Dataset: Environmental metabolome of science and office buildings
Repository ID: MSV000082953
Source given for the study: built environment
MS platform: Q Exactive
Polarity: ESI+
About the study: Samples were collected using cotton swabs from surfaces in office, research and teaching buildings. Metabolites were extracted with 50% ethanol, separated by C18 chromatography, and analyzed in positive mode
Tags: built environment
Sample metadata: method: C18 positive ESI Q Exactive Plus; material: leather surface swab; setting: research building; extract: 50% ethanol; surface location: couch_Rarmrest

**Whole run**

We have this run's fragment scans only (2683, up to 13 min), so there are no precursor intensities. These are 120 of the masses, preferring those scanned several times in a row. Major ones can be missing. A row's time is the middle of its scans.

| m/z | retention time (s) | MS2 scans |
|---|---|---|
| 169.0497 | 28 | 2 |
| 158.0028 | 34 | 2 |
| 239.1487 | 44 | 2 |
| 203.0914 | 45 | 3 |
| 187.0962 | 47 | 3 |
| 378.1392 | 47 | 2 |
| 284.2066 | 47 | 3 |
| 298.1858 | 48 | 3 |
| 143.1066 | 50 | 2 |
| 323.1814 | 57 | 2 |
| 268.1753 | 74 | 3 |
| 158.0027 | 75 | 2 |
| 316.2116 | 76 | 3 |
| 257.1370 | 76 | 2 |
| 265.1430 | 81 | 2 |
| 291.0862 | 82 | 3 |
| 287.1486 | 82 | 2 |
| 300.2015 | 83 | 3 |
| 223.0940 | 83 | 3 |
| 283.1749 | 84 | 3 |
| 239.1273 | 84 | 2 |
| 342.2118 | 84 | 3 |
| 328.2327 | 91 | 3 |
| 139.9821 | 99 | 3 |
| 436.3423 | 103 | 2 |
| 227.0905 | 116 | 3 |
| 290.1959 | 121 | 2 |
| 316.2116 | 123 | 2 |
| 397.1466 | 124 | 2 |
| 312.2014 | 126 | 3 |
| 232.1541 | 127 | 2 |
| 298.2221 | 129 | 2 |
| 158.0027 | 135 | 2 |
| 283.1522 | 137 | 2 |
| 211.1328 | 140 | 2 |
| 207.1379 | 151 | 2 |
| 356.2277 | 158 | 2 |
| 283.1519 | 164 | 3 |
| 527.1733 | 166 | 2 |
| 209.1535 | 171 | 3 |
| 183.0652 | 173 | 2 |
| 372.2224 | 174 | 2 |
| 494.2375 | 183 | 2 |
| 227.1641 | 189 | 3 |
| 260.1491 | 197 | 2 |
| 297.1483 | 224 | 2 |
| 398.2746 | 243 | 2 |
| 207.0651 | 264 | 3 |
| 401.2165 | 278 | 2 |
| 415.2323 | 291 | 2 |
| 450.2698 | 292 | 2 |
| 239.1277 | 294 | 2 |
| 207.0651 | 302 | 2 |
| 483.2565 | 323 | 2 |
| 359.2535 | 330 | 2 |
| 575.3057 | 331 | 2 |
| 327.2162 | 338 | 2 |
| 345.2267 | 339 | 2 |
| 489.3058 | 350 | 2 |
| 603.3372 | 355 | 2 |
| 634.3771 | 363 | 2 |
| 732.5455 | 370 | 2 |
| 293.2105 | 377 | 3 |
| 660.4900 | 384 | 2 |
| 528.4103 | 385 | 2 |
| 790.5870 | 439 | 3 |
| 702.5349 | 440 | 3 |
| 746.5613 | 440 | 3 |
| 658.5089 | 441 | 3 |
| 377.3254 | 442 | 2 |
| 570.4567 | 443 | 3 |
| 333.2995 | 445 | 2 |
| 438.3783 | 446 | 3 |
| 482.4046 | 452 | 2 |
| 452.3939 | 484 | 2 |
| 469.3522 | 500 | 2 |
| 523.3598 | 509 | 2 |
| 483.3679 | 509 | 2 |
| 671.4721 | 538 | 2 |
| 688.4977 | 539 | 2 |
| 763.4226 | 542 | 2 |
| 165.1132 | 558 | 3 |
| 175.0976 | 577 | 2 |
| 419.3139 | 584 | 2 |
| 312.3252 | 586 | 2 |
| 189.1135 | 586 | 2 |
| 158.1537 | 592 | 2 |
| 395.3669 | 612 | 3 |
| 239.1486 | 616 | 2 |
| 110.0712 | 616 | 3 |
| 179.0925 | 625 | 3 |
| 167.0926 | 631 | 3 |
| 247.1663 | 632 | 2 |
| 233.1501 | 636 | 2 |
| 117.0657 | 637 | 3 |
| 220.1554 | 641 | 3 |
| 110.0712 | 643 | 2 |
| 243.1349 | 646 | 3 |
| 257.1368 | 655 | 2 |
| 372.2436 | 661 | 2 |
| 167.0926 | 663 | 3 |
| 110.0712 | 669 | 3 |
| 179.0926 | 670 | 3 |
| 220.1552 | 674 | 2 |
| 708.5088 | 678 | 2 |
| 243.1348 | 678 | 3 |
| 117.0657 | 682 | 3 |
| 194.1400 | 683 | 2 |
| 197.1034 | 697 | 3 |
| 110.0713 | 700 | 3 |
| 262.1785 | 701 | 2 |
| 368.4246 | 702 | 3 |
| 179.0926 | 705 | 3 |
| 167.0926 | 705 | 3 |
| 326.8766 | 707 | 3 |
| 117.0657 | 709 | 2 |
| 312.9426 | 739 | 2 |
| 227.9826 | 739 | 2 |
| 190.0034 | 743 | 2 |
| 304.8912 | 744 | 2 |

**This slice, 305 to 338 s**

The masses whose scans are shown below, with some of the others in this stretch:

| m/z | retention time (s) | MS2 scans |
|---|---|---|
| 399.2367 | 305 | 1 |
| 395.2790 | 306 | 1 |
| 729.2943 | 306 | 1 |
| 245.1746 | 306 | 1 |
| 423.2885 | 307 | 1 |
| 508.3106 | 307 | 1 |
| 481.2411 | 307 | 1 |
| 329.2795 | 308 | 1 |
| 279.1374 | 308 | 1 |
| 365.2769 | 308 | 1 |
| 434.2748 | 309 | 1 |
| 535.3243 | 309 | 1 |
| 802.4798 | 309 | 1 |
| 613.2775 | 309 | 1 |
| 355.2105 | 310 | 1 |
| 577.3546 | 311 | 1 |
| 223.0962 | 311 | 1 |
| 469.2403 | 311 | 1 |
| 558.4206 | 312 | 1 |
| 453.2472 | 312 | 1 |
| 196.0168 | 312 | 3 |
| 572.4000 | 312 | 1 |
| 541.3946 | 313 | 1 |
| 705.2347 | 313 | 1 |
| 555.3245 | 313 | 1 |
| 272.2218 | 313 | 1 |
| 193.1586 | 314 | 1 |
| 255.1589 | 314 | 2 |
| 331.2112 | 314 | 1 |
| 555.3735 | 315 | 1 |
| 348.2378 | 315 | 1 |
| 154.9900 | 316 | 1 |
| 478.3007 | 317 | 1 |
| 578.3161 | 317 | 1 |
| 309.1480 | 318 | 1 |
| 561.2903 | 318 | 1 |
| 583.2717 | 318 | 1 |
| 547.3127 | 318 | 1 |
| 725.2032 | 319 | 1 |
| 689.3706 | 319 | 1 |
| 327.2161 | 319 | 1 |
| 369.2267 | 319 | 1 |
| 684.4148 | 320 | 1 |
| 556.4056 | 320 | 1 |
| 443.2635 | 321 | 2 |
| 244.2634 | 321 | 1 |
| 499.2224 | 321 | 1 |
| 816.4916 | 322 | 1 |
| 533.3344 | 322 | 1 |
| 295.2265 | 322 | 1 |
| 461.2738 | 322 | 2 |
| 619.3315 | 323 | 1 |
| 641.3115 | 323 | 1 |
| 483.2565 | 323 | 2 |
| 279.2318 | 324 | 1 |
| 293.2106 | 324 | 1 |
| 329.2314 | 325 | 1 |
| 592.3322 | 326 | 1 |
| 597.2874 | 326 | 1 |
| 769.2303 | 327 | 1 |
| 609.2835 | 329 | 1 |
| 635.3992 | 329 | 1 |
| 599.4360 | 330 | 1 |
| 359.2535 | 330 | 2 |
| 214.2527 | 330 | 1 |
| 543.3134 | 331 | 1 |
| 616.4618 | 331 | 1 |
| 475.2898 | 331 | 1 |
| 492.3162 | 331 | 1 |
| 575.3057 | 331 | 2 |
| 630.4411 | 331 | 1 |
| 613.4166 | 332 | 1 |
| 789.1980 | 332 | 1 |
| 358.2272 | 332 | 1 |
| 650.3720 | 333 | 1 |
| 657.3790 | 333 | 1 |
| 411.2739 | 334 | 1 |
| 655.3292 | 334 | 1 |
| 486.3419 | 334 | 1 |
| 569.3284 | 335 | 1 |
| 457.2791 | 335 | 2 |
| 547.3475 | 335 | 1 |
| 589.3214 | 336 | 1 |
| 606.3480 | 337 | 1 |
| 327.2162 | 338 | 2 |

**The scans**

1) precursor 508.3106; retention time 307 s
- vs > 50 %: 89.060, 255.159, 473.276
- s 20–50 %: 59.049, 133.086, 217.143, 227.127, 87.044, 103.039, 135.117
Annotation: Ion formula probably C24H46NO10+.
Annotated peaks: 59.049: C3H7O+; 87.044: C4H7O2+; 89.060: C4H9O2+; 103.039: C4H7O3+; 133.086: C6H13O3+; 135.117: C10H15+; 217.143: C11H21O4+; 227.127: C12H19O4+; 255.159: C14H23O4+; 473.276: C24H41O9+ (loss of H2O + NH3)

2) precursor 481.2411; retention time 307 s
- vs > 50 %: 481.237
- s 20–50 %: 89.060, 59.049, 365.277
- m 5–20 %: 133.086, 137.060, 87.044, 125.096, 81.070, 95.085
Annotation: Small ions: 137.060 C8H9O2+, 133.086 C6H13O3+, 125.096 C8H13O+, 95.085 C7H11+, 89.060 C4H9O2+, 87.044 C4H7O2+, 81.070 C6H9+, 59.049 C3H7O+.

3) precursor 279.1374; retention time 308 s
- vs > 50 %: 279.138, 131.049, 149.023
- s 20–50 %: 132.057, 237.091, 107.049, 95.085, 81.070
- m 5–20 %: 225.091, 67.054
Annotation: Ion formula probably C19H19O2+.
Annotated peaks: 67.054: C5H7+; 81.070: C6H9+ (loss of C13H10O2); 95.085: C7H11+ (loss of C12H8O2); 107.049: C7H7O+ (loss of C12H12O); 131.049: C9H7O+ (loss of C10H12O); 132.057: C9H8O+•; 225.091: C15H13O2+ (loss of C4H6); 237.091: C16H13O2+ (loss of C3H6); 279.138: C19H19O2+ (precursor)

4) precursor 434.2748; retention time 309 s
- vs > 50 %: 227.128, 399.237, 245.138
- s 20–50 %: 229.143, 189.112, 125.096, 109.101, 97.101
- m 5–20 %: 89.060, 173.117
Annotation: Likely formula C21H36O8 ([M+NH4]+, ion C21H40NO8+).
Annotated peaks: 89.060: C4H9O2+; 97.101: C7H13+; 109.101: C8H13+; 125.096: C8H13O+; 173.117: C9H17O3+; 189.112: C9H17O4+; 227.128: C12H19O4+; 229.143: C12H21O4+; 245.138: C12H21O5+ (loss of C9H19NO3); 399.237: C21H35O7+ (loss of H2O + NH3)

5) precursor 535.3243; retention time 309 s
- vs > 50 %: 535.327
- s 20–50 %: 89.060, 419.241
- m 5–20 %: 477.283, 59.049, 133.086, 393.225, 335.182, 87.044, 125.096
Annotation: Candidate ion formulas, none certain: C28H48NaO8+ 0.55. Top candidate: [M+Na]+ of C28H48O8. Under C28H48NaO8+: assigned ions: 419.241 C22H36NaO6+, 393.225 C20H34NaO6+, 335.182 C17H28NaO5+, 125.096 C8H13O+, 87.044 C4H7O2+, 59.049 C3H7O+.

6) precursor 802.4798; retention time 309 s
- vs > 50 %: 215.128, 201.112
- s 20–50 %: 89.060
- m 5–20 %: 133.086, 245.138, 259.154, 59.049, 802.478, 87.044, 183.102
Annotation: Likely formula C37H68O17 ([M+NH4]+, ion C37H72NO17+). Class: Carboxylic acids and derivatives.
Candidates for C37H68O17 [M+NH4]+, with the chance of each: O=C(O)CCCCCCCC(=O)OCCOCCOCCOCCOCCOCCOCCOCCOCCOCCOC(=O)CCCCCCC(=O)O (in silico), p=0.20; something else, p=0.80
Annotated peaks: 59.049: C3H7O+; 87.044: C4H7O2+; 89.060: C4H9O2+; 133.086: C6H13O3+; 183.102: C10H15O3+; 201.112: C10H17O4+; 215.128: C11H19O4+; 245.138: C12H21O5+; 259.154: C13H23O5+; 802.478: C37H72NO17+ (precursor)

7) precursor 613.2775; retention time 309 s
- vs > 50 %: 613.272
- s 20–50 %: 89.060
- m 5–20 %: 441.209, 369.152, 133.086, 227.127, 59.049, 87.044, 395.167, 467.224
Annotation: Small ions: 133.086 C6H13O3+, 89.060 C4H9O2+, 87.044 C4H7O2+, 59.049 C3H7O+.

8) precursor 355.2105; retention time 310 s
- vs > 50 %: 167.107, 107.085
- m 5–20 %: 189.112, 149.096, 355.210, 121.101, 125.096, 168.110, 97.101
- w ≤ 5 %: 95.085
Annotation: The ion is C19H31O6+.
Annotated peaks: 95.085: C7H11+; 97.101: C7H13+; 107.085: C8H11+; 121.101: C9H13+; 125.096: C8H13O+; 149.096: C10H13O+; 167.107: C10H15O2+ (loss of C9H16O4); 189.112: C9H17O4+ (loss of C10H14O2); 355.210: C19H31O6+ (precursor)

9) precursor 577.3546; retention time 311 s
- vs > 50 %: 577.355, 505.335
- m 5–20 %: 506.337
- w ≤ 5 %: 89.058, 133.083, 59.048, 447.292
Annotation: Likely formula C27H54O11 ([M+Na]+, ion C27H54NaO11+). This scan alone may not settle the call.
Candidates for C27H54O11 [M+Na]+, with the chance of each: CC(O)COC(C)COC(C)COC(C)COC(C)COC(C)COC(C)COC(C)COCCC(=O)O, p=0.22; CC(CO)OCC(C)OCC(C)OCC(C)OCC(C)OCC(C)OCC(C)OCC(C)OCCC(=O)O (in silico), p=0.04; something else, p=0.74
Annotated peaks: 505.335: C24H50NaO9+ (loss of C3H4O2); 577.355: C27H54NaO11+ (precursor)

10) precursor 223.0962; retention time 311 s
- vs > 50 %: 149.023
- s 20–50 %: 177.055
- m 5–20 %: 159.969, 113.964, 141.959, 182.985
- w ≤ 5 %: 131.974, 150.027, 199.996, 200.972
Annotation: [M+H]+ of C12H14O4; best candidate, uncertain: Diethyl phthalate, CCOC(=O)c1ccccc1C(=O)OCC.
Candidates for C12H14O4 [M+H]+, with the chance of each: Diethyl phthalate, CCOC(=O)c1ccccc1C(=O)OCC, p=0.53; 3,3-diethoxy-2-benzofuran-1-one, CCOC1(OCC)OC(=O)c2ccccc21, p=0.04; 2,2-diethoxy-1-benzofuran-3-one, CCOC1(OCC)Oc2ccccc2C1=O, p=0.03; something else, p=0.40
Annotated peaks: 149.023: C8H5O3+ (loss of C4H10O); 177.055: C10H9O3+ (loss of C2H6O)

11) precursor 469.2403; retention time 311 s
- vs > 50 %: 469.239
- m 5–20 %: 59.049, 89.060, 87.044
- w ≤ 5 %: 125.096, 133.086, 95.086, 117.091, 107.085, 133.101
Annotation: Ion formula probably C22H38NaO9+.
Annotated peaks: 59.049: C3H7O+; 87.044: C4H7O2+; 89.060: C4H9O2+; 95.086: C7H11+; 107.085: C8H11+; 117.091: C6H13O2+; 125.096: C8H13O+; 133.086: C6H13O3+; 133.101: C10H13+; 469.239: C22H38NaO9+ (precursor)

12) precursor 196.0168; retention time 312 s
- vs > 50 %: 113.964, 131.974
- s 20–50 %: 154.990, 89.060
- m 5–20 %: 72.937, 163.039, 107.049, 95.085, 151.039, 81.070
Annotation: Likely iron adduct ion: FeC6H10N3O+.

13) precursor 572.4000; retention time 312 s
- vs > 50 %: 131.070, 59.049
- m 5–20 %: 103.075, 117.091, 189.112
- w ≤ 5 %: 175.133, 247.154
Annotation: Appears at about the same time as scan 9, and together they fit one molecule, C27H54O11, as [M+Na]+ there and [M+NH4]+ here. The ion is then C27H58NO11+.
Candidates for C27H54O11 [M+NH4]+, with the chance of each: CC(O)COC(C)COC(C)COC(C)COC(C)COC(C)COC(C)COC(C)COC(C)C(=O)O (in silico), p=0.10; CC(O)COC(C)COC(C)COC(C)C(=O)OC(C)COC(C)COC(C)COC(C)COC(C)CO, p=0.08; CC(O)COC(C)COC(C)COC(C)COC(C)COC(C)COC(C)COC(C)COCCC(=O)O, p=0.07; something else, p=0.75
Annotated peaks: 59.049: C3H7O+; 103.075: C5H11O2+; 117.091: C6H13O2+; 131.070: C6H11O3+; 175.133: C9H19O3+; 189.112: C9H17O4+

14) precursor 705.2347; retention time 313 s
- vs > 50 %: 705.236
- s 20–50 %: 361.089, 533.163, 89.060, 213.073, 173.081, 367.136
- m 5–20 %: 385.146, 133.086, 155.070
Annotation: Ion formula probably C32H42NaO16+.
Annotated peaks: 89.060: C4H9O2+; 133.086: C6H13O3+; 155.070: C8H11O3+; 173.081: C8H13O4+; 213.073: C8H14NaO5+; 361.089: C16H18NaO8+; 367.136: C16H24NaO8+; 385.146: C16H26NaO9+; 705.236: C32H42NaO16+ (precursor)

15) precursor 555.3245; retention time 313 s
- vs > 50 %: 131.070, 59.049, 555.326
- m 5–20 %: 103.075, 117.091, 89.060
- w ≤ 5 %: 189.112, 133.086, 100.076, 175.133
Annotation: Candidate ion formulas, none certain: C32H47N2O4S+ 0.47. Small ions: 131.070 C6H11O3+, 117.091 C6H13O2+, 103.075 C5H11O2+, 89.060 C4H9O2+, 59.049 C3H7O+.

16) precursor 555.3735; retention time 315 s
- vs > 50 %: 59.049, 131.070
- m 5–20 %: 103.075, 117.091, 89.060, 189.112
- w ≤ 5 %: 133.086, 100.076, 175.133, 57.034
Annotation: Comes out with scan 9, and the two masses fit one molecule, C27H54O11, as [M+Na]+ there and [M+H]+ here. The ion is then C27H55O11+.
Annotated peaks: 57.034: C3H5O+; 59.049: C3H7O+; 117.091: C6H13O2+; 131.070: C6H11O3+; 175.133: C9H19O3+; 189.112: C9H17O4+

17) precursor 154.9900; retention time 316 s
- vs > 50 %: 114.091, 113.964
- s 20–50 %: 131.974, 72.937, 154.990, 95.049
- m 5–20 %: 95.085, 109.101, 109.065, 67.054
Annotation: Likely iron adduct ion: FeC4H7N2O+. This scan alone may not settle the call.

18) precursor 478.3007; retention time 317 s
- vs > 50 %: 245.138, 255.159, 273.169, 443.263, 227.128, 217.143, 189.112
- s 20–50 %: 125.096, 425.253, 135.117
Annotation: Ion formula probably C23H44NO9+.
Annotated peaks: 125.096: C8H13O+; 135.117: C10H15+; 189.112: C9H17O4+; 217.143: C11H21O4+; 227.128: C12H19O4+; 245.138: C12H21O5+; 255.159: C14H23O4+; 273.169: C14H25O5+; 425.253: C23H37O7+ (loss of 2 H2O + NH3); 443.263: C23H39O8+ (loss of H2O + NH3)

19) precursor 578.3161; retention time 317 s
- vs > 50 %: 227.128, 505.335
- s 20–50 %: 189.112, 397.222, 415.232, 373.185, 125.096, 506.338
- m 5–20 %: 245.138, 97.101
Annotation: Ion formula probably C27H48NO12+.
Annotated peaks: 97.101: C7H13+; 125.096: C8H13O+; 189.112: C9H17O4+; 227.128: C12H19O4+; 245.138: C12H21O5+; 373.185: C18H29O8+; 397.222: C21H33O7+ (loss of C6H15NO5); 415.232: C21H35O8+ (loss of C6H13NO4)

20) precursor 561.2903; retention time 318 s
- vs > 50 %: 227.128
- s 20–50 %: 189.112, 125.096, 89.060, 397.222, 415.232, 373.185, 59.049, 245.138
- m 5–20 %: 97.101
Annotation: Ion formula probably C27H45O12+.
Annotated peaks: 59.049: C3H7O+; 89.060: C4H9O2+; 97.101: C7H13+; 125.096: C8H13O+; 189.112: C9H17O4+; 227.128: C12H19O4+; 245.138: C12H21O5+; 373.185: C18H29O8+ (loss of C9H16O4); 397.222: C21H33O7+ (loss of C6H12O5); 415.232: C21H35O8+ (loss of C6H10O4)

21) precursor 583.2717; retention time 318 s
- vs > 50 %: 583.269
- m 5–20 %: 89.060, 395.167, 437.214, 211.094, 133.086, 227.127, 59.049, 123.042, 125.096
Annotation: Ion formula probably C27H44NaO12+. This ion alone may not settle the call.
Annotated peaks: 59.049: C3H7O+; 89.060: C4H9O2+; 123.042: C5H8NaO2+; 125.096: C8H13O+; 133.086: C6H13O3+; 211.094: C9H16NaO4+; 227.127: C12H19O4+; 395.167: C18H28NaO8+ (loss of C9H16O4); 437.214: C21H34NaO8+ (loss of C6H10O4); 583.269: C27H44NaO12+ (precursor)

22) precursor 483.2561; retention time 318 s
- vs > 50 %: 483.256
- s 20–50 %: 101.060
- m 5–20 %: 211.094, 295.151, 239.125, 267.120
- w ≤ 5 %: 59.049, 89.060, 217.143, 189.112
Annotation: Likely formula C23H40O9 ([M+Na]+, ion C23H40NaO9+).
Annotated peaks: 59.049: C3H7O+; 89.060: C4H9O2+; 101.060: C5H9O2+; 189.112: C9H17O4+; 211.094: C9H16NaO4+; 217.143: C11H21O4+; 239.125: C11H20NaO4+; 267.120: C12H20NaO5+; 295.151: C14H24NaO5+ (loss of C9H16O4); 483.256: C23H40NaO9+ (precursor)

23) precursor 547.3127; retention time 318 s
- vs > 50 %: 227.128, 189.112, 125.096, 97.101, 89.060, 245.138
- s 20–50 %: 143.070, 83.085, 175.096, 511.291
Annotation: Ion formula probably C27H47O11+.
Annotated peaks: 83.085: C6H11+; 89.060: C4H9O2+; 97.101: C7H13+; 125.096: C8H13O+; 143.070: C7H11O3+; 175.096: C8H15O4+; 189.112: C9H17O4+; 227.128: C12H19O4+; 245.138: C12H21O5+; 511.291: C27H43O9+ (loss of 2 H2O)

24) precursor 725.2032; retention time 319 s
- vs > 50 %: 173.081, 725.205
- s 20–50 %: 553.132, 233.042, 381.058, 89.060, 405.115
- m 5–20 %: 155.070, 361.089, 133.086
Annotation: Ion formula probably C34H38NaO16+.
Annotated peaks: 89.060: C4H9O2+; 133.086: C6H13O3+; 155.070: C8H11O3+; 173.081: C8H13O4+; 233.042: C10H10NaO5+; 361.089: C16H18NaO8+; 381.058: C18H14NaO8+; 405.115: C18H22NaO9+; 725.205: C34H38NaO16+ (precursor)

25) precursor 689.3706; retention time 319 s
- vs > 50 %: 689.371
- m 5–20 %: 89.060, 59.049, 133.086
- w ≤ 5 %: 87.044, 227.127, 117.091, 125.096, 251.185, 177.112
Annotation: Candidate ion formulas, none certain: C38H57O9S+ 0.55. Top candidate: [M+H]+ of C38H56O9S. Under C38H57O9S+: fragments: 251.185 C12H27O5+, 227.127 C12H19O4+, 125.096 C8H13O+, 117.091 C6H13O2+, 87.044 C4H7O2+, 59.049 C3H7O+.

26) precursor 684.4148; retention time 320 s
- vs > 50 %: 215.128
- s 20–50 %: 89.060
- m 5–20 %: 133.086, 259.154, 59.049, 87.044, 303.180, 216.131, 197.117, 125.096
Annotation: Candidate ion formulas, none certain: C32H62NO14+ 0.38. Small ions: 133.086 C6H13O3+, 125.096 C8H13O+, 89.060 C4H9O2+, 87.044 C4H7O2+, 59.049 C3H7O+.

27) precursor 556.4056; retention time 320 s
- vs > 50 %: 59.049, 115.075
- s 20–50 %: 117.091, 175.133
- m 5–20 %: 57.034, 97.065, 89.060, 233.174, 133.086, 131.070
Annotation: Likely formula C27H54O10 ([M+NH4]+, ion C27H58NO10+).
Candidates for C27H54O10 [M+NH4]+, with the chance of each: CC(O)COC(C)COC(C)COC(C)COC(C)COC(C)COC(C)COC(C)COCC1CO1 (in silico), p=0.11; CC(CO)OCC(C)OCC(C)OCC(C)OCC(C)OCC(C)OCC(C)OCC(C)OCC1CO1 (in silico), p=0.03; something else, p=0.86
Annotated peaks: 57.034: C3H5O+; 59.049: C3H7O+; 89.060: C4H9O2+; 97.065: C6H9O+; 115.075: C6H11O2+; 117.091: C6H13O2+; 131.070: C6H11O3+; 133.086: C6H13O3+; 175.133: C9H19O3+; 233.174: C12H25O4+

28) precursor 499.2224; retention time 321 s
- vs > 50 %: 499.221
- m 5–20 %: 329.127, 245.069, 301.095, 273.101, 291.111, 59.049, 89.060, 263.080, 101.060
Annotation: Candidate ion formulas, none certain: C21H41O9P2+ 0.54. Top candidate: [M+H]+ of C21H40O9P2. Under C21H41O9P2+: assigned product ions: 329.127 C12H27O6P2+, 301.095 C10H23O6P2+, 291.111 C9H25O6P2+, 273.101 C9H23O5P2+, 263.080 C7H21O6P2+, 245.069 C7H19O5P2+, 101.060 C5H9O2+, 89.060 C4H9O2+, 59.049 C3H7O+.

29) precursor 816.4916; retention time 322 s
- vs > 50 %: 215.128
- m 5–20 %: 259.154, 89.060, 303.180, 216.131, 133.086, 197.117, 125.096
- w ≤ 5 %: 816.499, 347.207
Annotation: Ion formula probably C38H74NO17+.
Candidates for C38H70O17 [M+NH4]+, with the chance of each: O=C(O)CCCCCCCC(=O)OCCOCCOCCOCCOCCOCCOCCOCCOCCOCCOC(=O)CCCCCCCC(=O)O (in silico), p=0.20; something else, p=0.80
Annotated peaks: 89.060: C4H9O2+; 125.096: C8H13O+; 133.086: C6H13O3+; 197.117: C11H17O3+; 215.128: C11H19O4+; 259.154: C13H23O5+; 303.180: C15H27O6+; 347.207: C17H31O7+; 816.499: C38H74NO17+ (precursor)

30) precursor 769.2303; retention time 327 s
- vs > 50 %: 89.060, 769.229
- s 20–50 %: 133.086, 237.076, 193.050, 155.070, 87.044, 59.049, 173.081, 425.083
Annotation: Small ions: 173.081 C8H13O4+, 155.070 C8H11O3+, 133.086 C6H13O3+, 89.060 C4H9O2+, 87.044 C4H7O2+, 59.049 C3H7O+.

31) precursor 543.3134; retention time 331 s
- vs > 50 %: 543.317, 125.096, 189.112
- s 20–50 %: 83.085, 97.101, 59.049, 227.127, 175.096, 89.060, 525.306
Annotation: Ion formula probably C28H47O10+. This scan alone may not settle the call.
Annotated peaks: 59.049: C3H7O+; 83.085: C6H11+; 89.060: C4H9O2+; 97.101: C7H13+; 125.096: C8H13O+; 175.096: C8H15O4+; 189.112: C9H17O4+; 227.127: C12H19O4+; 525.306: C28H45O9+ (loss of H2O); 543.317: C28H47O10+ (precursor)

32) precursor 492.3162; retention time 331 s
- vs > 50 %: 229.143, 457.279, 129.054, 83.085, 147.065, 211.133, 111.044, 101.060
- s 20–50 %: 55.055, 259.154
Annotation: Likely formula C24H42O9 ([M+NH4]+, ion C24H46NO9+).
Candidates for C24H42O9 [M+NH4]+, with the chance of each: O=C(O)CCCCC(=O)OCCCCCCOC(=O)CCCCC(=O)OCCCCCCO (in silico), p=0.15; something else, p=0.85
Annotated peaks: 55.055: C4H7+; 83.085: C6H11+; 101.060: C5H9O2+; 111.044: C6H7O2+; 129.054: C6H9O3+; 147.065: C6H11O4+; 211.133: C12H19O3+; 229.143: C12H21O4+; 259.154: C13H23O5+; 457.279: C24H41O8+ (loss of H2O + NH3)

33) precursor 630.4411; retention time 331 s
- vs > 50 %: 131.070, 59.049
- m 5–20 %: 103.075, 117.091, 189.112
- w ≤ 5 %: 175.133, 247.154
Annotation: Likely formula C30H60O12 ([M+NH4]+, ion C30H64NO12+).
Candidates for C30H60O12 [M+NH4]+, with the chance of each: CC(O)COC(C)COC(C)COC(C)COC(C)COC(C)COC(C)COC(C)COC(C)COC(C)C(=O)O (in silico), p=0.11; CC(O)COC(C)COC(C)COC(C)COC(C)COC(C)COC(C)COC(C)COC(C)COCCC(=O)O, p=0.04; something else, p=0.85
Annotated peaks: 59.049: C3H7O+; 103.075: C5H11O2+; 117.091: C6H13O2+; 131.070: C6H11O3+; 175.133: C9H19O3+; 189.112: C9H17O4+

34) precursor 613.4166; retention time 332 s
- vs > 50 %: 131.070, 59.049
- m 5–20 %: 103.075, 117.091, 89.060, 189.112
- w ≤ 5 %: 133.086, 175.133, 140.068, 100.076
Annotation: Elutes with scan 33, and the two masses fit one molecule, C30H60O12, as [M+NH4]+ there and [M+H]+ here. That would make the ion C30H61O12+.
Annotated peaks: 59.049: C3H7O+; 89.060: C4H9O2+; 103.075: C5H11O2+; 117.091: C6H13O2+; 131.070: C6H11O3+; 133.086: C6H13O3+; 189.112: C9H17O4+

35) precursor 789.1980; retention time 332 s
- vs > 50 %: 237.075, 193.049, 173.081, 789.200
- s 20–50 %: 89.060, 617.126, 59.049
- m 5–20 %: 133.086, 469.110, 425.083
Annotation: Small ions: 173.081 C8H13O4+, 133.086 C6H13O3+, 89.060 C4H9O2+, 59.049 C3H7O+.

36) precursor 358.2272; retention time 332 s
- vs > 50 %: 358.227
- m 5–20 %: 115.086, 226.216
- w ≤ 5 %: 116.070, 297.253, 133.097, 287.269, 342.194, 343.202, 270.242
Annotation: Small ions: 133.097 C5H13N2O2+, 116.070 C5H10NO2+, 115.086 C5H11N2O+.

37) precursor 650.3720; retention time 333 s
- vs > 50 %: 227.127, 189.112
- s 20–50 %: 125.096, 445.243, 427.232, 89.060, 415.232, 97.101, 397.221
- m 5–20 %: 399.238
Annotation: Ion formula probably C31H56NO13+.
Annotated peaks: 89.060: C4H9O2+; 97.101: C7H13+; 125.096: C8H13O+; 189.112: C9H17O4+; 227.127: C12H19O4+; 397.221: C21H33O7+; 399.238: C21H35O7+; 415.232: C21H35O8+; 427.232: C22H35O8+; 445.243: C22H37O9+

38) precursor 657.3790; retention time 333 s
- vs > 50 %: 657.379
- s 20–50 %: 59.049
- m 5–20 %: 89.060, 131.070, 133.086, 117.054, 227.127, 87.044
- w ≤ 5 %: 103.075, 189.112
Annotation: Comes out with scan 33, and the two masses fit one molecule, C30H60O12, as [M+NH4]+ there and [M+2Na-H]+ here. Going by this scan only: Candidate ion formulas, none certain: C29H57N2O14+ 0.08. Small ions: 133.086 C6H13O3+, 131.070 C6H11O3+, 117.054 C5H9O3+, 103.075 C5H11O2+, 89.060 C4H9O2+, 87.044 C4H7O2+, 59.049 C3H7O+.

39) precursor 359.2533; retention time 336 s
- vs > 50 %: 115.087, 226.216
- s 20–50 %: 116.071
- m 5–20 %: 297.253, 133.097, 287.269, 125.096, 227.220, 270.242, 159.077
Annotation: Candidate ion formulas, none certain: C18H35N2O5+ 0.68. Top candidate: [M+H]+ of C18H34N2O5. Under C18H35N2O5+: fragment formulas: 297.253 C17H33N2O2+, 287.269 C16H35N2O2+, 270.242 C16H32NO2+, 226.216 C14H28NO+, 159.077 C6H11N2O3+, 133.097 C5H13N2O2+, 125.096 C8H13O+, 116.071 C5H10NO2+, 115.087 C5H11N2O+.

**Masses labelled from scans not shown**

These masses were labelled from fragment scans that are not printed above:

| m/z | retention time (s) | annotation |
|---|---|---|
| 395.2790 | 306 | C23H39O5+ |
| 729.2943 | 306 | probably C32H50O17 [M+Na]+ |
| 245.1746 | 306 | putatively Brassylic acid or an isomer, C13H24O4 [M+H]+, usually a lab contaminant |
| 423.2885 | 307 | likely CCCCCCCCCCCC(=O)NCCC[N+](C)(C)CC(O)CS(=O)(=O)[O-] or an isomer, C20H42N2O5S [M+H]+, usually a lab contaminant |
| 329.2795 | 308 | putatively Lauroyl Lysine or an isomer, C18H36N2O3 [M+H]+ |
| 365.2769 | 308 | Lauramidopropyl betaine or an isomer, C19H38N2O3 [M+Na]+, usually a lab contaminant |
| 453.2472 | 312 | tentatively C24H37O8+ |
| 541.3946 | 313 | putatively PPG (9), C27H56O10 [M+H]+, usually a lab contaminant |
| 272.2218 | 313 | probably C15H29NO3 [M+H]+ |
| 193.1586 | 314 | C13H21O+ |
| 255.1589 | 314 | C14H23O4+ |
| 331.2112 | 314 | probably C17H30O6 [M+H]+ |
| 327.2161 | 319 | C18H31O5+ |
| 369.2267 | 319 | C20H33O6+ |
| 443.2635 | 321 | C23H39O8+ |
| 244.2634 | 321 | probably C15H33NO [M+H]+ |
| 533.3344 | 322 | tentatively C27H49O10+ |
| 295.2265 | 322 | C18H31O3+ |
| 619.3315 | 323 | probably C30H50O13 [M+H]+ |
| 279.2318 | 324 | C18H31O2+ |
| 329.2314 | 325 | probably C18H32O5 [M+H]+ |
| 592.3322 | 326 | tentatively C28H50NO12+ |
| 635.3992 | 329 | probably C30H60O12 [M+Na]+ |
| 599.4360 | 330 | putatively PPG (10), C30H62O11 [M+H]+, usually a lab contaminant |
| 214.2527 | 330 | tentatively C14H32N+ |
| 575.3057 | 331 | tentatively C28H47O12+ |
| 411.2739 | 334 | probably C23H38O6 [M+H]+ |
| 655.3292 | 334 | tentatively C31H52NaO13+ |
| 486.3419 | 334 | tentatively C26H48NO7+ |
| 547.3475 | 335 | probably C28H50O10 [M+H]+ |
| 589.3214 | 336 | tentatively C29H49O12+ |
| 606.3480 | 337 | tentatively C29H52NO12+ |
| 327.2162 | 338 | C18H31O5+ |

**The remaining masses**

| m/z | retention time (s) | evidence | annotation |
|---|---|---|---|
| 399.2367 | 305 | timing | probably [M+H-H2O]+ of the molecule that gives 434.2748 (C21H36O8) |
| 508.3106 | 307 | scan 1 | tentatively C24H46NO10+ |
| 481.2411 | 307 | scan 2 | unknown |
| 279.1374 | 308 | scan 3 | tentatively C19H19O2+ |
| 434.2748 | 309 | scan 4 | probably C21H36O8 [M+NH4]+ |
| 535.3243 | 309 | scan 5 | unknown |
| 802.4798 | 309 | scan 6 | probably C37H68O17 [M+NH4]+ |
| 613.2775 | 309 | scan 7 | unknown |
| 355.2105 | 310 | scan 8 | C19H31O6+ |
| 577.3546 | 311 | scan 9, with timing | probably [M+Na]+ of the molecule that gives 555.3735 (C27H54O11) |
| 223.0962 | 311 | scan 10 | tentatively Diethyl phthalate, C12H14O4 [M+H]+, usually a lab contaminant |
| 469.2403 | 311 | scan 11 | tentatively C22H38NaO9+ |
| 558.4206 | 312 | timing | probably [M+NH4]+ of the molecule that gives 541.3946 (putatively PPG (9)), usually a lab contaminant |
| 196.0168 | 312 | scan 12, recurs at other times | probably an iron adduct ion (perhaps background, or a peak's tail) |
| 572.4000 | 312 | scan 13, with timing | probably [M+NH4]+ of the molecule that gives 555.3735 (C27H54O11) |
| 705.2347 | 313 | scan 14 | tentatively C32H42NaO16+ |
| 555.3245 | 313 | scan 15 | unknown |
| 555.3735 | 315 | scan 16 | probably C27H54O11 [M+H]+ |
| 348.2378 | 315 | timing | probably [M+NH4]+ of the molecule that gives 331.2112 (C17H30O6) |
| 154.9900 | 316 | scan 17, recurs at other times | probably an iron adduct ion (perhaps background, or a peak's tail) |
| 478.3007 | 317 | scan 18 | tentatively C23H44NO9+ |
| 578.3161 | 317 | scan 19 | tentatively C27H48NO12+ |
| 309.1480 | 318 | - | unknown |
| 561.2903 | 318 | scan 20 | tentatively C27H45O12+ |
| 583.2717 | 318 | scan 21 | tentatively C27H44NaO12+ |
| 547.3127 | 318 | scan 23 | tentatively C27H47O11+ |
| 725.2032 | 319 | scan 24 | tentatively C34H38NaO16+ |
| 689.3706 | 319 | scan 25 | unknown |
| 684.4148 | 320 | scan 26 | unknown |
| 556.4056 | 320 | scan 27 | probably C27H54O10 [M+NH4]+ |
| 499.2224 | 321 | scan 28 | unknown |
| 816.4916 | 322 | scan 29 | tentatively C38H74NO17+ |
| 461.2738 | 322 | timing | probably [M+H]+ of the molecule that gives 483.2565 (C23H40O9) |
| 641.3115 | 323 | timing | probably [M+Na]+ of the molecule that gives 619.3315 (C30H50O13) |
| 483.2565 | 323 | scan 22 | probably C23H40O9 [M+Na]+ |
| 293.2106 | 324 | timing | probably [M+H-2H2O]+ of the molecule that gives 329.2314 (C18H32O5) |
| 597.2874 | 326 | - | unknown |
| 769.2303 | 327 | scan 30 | unknown |
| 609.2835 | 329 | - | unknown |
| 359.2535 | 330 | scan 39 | unknown |
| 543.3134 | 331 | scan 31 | tentatively C28H47O10+ |
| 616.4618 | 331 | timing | probably [M+NH4]+ of the molecule that gives 599.4360 (putatively PPG (10)), usually a lab contaminant |
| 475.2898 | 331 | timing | probably [M+H]+ of the molecule that gives 492.3162 (C24H42O9) |
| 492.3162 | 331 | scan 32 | probably C24H42O9 [M+NH4]+ |
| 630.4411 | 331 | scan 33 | probably C30H60O12 [M+NH4]+ |
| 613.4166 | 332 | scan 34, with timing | probably [M+H]+ of the molecule that gives 630.4411 (C30H60O12) |
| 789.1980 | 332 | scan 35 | unknown |
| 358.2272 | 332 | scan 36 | unknown |
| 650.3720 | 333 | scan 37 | tentatively C31H56NO13+ |
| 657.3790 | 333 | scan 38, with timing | probably [M+2Na-H]+ of the molecule that gives 630.4411 (C30H60O12) |
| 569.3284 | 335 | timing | probably [M+Na]+ of the molecule that gives 547.3475 (C28H50O10) |
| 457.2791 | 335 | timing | probably [M+H-H2O]+ of the molecule that gives 492.3162 (C24H42O9) |

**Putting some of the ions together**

- At 309 s, 2 masses probably come from one molecule, C21H36O8: 434.2748 [M+NH4]+ and 399.2367 [M+H-H2O]+.
- At 313 s, 2 masses probably come from one molecule, putatively PPG (9) (C27H56O10), usually a lab contaminant: 541.3946 [M+H]+ and 558.4206 [M+NH4]+.
- At 314 s, 2 masses probably come from one molecule, C17H30O6: 331.2112 [M+H]+ and 348.2378 [M+NH4]+.
- At 315 s, 3 masses probably come from one molecule, C27H54O11: 555.3735 [M+H]+, 577.3546 [M+Na]+ and 572.4000 [M+NH4]+.
- At 323 s, 2 masses probably come from one molecule, C30H50O13: 619.3315 [M+H]+ and 641.3115 [M+Na]+.
- At 323 s, 2 masses probably come from one molecule, C23H40O9: 483.2565 [M+Na]+ and 461.2738 [M+H]+.
- At 325 s, 2 masses probably come from one molecule, C18H32O5: 329.2314 [M+H]+ and 293.2106 [M+H-2H2O]+.
- At 330 s, 2 masses probably come from one molecule, putatively PPG (10) (C30H62O11), usually a lab contaminant: 599.4360 [M+H]+ and 616.4618 [M+NH4]+.
- At 331 s, 3 masses probably come from one molecule, C24H42O9: 492.3162 [M+NH4]+, 475.2898 [M+H]+ and 457.2791 [M+H-H2O]+.
- At 331 s, 3 masses probably come from one molecule, C30H60O12: 630.4411 [M+NH4]+, 613.4166 [M+H]+ and 657.3790 [M+2Na-H]+.
- At 335 s, 2 masses probably come from one molecule, C28H50O10: 547.3475 [M+H]+ and 569.3284 [M+Na]+.